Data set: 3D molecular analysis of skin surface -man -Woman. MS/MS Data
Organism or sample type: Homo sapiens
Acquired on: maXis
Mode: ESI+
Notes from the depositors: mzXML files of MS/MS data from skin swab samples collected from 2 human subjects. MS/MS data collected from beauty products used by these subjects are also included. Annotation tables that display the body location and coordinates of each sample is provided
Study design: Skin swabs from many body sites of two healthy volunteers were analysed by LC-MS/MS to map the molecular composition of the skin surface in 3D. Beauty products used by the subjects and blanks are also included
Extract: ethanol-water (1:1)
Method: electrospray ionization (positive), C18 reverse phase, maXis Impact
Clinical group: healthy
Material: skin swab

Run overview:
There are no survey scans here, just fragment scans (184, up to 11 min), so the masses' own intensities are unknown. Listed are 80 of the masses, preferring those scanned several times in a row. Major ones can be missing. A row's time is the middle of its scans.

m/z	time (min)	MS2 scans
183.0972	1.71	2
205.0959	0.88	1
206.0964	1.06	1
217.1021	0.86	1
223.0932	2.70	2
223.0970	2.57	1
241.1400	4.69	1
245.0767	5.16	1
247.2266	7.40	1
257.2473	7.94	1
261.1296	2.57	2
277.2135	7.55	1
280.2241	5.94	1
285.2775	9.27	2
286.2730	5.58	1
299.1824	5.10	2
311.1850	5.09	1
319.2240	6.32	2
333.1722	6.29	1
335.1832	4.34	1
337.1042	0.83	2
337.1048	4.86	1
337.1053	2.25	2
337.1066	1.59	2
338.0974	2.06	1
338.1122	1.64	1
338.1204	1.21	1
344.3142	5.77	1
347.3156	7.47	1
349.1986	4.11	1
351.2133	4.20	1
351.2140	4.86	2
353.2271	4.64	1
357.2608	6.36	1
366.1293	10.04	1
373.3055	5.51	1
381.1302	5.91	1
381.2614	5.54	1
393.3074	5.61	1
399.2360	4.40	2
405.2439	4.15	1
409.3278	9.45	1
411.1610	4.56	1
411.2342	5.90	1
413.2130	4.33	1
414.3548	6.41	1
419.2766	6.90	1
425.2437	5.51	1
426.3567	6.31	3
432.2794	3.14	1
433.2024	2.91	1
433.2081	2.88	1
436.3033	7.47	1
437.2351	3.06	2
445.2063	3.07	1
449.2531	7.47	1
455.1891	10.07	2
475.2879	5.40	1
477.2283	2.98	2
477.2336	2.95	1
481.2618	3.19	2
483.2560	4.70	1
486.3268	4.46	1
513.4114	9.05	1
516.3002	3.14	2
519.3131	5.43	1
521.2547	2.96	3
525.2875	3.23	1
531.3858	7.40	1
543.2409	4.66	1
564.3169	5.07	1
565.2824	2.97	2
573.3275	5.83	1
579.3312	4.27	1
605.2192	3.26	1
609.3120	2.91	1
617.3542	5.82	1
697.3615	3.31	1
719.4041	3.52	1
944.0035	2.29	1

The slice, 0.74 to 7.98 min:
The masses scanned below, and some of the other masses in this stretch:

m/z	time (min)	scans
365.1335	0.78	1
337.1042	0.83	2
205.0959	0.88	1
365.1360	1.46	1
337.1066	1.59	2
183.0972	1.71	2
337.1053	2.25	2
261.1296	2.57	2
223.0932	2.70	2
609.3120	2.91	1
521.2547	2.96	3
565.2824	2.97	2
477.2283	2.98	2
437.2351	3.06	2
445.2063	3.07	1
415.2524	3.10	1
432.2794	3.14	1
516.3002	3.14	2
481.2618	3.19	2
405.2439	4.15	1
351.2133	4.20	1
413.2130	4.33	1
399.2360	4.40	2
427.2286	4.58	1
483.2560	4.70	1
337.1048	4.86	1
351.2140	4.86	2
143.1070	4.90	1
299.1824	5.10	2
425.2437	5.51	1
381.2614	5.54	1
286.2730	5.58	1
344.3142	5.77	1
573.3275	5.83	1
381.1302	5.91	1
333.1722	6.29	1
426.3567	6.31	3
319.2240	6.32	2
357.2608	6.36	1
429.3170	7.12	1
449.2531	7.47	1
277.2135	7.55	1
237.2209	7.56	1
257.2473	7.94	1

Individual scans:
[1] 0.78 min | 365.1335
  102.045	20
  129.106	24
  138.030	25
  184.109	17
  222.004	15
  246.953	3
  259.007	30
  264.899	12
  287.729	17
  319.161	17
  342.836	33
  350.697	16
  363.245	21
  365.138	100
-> Best ion formula, uncertain: C20H22NaO5+. This ion alone may not settle the call. Much of the strong signal is not assigned to this ion.

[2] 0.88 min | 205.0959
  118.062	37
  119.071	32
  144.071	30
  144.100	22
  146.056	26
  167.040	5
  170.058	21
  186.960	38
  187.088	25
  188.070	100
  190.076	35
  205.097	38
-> C11H13N2O2+; most likely C11H12N2O2 as [M+H]+. No structure assigned. Much of the strong signal is not assigned to this ion.

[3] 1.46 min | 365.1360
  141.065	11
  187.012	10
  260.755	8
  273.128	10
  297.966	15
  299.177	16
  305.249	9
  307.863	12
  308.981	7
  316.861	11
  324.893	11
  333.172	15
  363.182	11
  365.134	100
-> Best ion formula, uncertain: C20H22NaO5+. This ion alone may not settle the call. Much of the strong signal is not assigned to this ion.

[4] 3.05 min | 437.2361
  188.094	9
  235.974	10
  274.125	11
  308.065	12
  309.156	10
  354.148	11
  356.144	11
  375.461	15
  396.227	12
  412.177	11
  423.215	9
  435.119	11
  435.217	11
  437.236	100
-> Best ion formula, uncertain: C18H38NaO10+. This ion alone may not settle the call.

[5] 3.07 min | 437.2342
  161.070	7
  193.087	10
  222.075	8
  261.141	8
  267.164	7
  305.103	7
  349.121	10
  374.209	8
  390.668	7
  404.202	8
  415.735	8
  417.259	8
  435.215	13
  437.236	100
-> Best ion formula, uncertain: C18H38NaO10+. This ion alone may not settle the call.

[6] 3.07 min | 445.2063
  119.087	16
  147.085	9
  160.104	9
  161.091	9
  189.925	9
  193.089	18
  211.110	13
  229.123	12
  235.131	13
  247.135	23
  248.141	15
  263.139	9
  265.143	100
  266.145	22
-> [M+H]+ of C21H32O10; a weak lead is dihydrophaseic acid 4-O-glucoside, CC(C=CC1(O)C2(C)COC1(C)CC(OC1OC(CO)C(O)C(O)C1O)C2)=CC(=O)O or something close to it. Confidence 0.60.
Fragment ions:
m/z 265.143 C15H21O4+ loss of C6H12O6
m/z 235.131 C14H19O3+
m/z 229.123 C15H17O2+
m/z 211.110 C15H15O+
m/z 119.087 C9H11+

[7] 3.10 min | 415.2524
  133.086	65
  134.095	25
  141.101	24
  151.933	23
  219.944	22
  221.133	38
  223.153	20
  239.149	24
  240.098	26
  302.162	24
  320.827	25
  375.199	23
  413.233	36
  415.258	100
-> [M+H]+ of C18H38O10; a weak lead is Nonaethylene glycol, OCCOCCOCCOCCOCCOCCOCCOCCOCCO or something close to it.

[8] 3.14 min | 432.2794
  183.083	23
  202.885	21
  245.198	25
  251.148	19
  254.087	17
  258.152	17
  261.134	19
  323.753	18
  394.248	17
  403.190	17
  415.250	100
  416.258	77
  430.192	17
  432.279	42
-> Appears at about the same time as scan 7, and together they fit one molecule, C18H38O10, as [M+H]+ there and [M+NH4]+ here. So this ion is probably C18H42NO10+.

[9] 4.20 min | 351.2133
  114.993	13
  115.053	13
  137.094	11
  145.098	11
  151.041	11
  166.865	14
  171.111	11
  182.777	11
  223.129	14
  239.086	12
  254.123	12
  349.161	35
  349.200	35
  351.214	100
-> Best ion formula, uncertain: C18H32NaO5+. The call may need more than this one scan.

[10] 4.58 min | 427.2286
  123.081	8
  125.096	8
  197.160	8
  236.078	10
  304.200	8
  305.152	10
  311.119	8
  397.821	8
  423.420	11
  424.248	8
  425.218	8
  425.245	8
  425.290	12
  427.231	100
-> Best ion formula, uncertain: C20H36NaO8+. This ion alone may not settle the call.

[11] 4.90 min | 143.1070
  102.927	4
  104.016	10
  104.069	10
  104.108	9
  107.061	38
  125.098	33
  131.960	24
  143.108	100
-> Best ion formula, uncertain: C8H15O2+.

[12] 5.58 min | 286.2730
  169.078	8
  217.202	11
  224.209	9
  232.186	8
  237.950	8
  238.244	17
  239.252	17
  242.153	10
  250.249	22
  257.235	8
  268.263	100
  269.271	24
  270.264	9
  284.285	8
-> C17H36NO2+; most likely C17H35NO2 as [M+H]+. No structure assigned. Confidence 0.78.
Fragment ions:
m/z 268.263 C17H34NO+ loss of H2O

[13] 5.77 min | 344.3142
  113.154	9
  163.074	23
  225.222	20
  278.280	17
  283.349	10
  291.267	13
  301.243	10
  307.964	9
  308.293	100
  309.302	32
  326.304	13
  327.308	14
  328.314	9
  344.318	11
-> Best ion formula, uncertain: C20H42NO3+. Confidence 0.86.
Fragment ions:
m/z 344.318 precursor
m/z 326.304 C20H40NO2+ loss of H2O
m/z 308.293 C20H38NO+ loss of 2 H2O
m/z 291.267 C20H35O+ loss of 2 H2O + NH3
m/z 225.222 C15H29O+ loss of C5H13NO2

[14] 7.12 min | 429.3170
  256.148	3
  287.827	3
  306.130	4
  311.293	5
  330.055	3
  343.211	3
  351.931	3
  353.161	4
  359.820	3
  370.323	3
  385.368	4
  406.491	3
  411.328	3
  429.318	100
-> Best ion formula, uncertain: C22H46NaO6+. This ion alone may not settle the call.

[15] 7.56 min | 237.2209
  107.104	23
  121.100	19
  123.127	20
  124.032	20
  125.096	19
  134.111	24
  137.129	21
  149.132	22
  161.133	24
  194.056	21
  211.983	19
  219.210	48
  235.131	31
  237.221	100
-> Best ion formula, uncertain: C16H29O+. Much of the strong signal is not assigned to this ion.

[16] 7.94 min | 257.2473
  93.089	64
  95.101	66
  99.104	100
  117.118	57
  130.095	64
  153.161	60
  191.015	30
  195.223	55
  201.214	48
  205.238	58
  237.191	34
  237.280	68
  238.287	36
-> Best ion formula, uncertain: C16H33O2+. This scan alone may not settle the call. Much of the strong signal is not assigned to this ion.

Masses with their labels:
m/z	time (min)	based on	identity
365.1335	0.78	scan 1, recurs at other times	tentatively C20H22NaO5+ (the spectrum may be mixed) (perhaps background, or a peak's tail)
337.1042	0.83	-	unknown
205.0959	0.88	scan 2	probably C11H12N2O2 [M+H]+ (the spectrum may be mixed)
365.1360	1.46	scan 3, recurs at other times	tentatively C20H22NaO5+ (the spectrum may be mixed) (perhaps background, or a peak's tail)
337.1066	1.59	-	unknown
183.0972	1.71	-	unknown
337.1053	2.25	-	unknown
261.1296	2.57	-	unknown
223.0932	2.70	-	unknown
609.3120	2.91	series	likely an ethoxylated polymer, one of a series with steps of C2H4O
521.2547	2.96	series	likely an ethoxylated polymer, one of a series with steps of C2H4O
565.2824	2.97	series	likely an ethoxylated polymer, one of a series with steps of C2H4O
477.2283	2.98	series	likely an ethoxylated polymer, one of a series with steps of C2H4O
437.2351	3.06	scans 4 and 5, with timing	probably [M+Na]+ of the molecule that gives 415.2524 (tentatively Nonaethylene glycol or an isomer), usually a lab contaminant
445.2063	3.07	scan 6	tentatively dihydrophaseic acid 4-O-glucoside or an isomer, C21H32O10 [M+H]+
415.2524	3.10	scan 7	tentatively Nonaethylene glycol or an isomer, C18H38O10 [M+H]+, usually a lab contaminant
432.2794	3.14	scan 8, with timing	probably [M+NH4]+ of the molecule that gives 415.2524 (tentatively Nonaethylene glycol or an isomer), usually a lab contaminant
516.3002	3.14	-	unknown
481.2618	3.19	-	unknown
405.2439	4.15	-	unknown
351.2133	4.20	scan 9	tentatively C18H32NaO5+
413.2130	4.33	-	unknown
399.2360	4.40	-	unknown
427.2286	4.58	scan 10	tentatively C20H36NaO8+
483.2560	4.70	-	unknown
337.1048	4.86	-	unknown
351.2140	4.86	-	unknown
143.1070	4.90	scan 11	tentatively C8H15O2+
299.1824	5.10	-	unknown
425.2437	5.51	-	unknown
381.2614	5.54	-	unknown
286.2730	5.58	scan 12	probably C17H35NO2 [M+H]+
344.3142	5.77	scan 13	tentatively C20H42NO3+
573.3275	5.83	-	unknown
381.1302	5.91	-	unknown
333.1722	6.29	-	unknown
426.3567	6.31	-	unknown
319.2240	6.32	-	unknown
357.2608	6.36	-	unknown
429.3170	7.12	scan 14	tentatively C22H46NaO6+
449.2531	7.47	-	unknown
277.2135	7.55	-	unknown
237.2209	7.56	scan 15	tentatively C16H29O+ (the spectrum may be mixed)
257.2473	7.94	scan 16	tentatively C16H33O2+ (the spectrum may be mixed)

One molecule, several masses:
- At 3.10 min, 3 masses probably come from one molecule, tentatively Nonaethylene glycol or an isomer (C18H38O10), usually a lab contaminant: 415.2524 [M+H]+, 437.2351 [M+Na]+ and 432.2794 [M+NH4]+.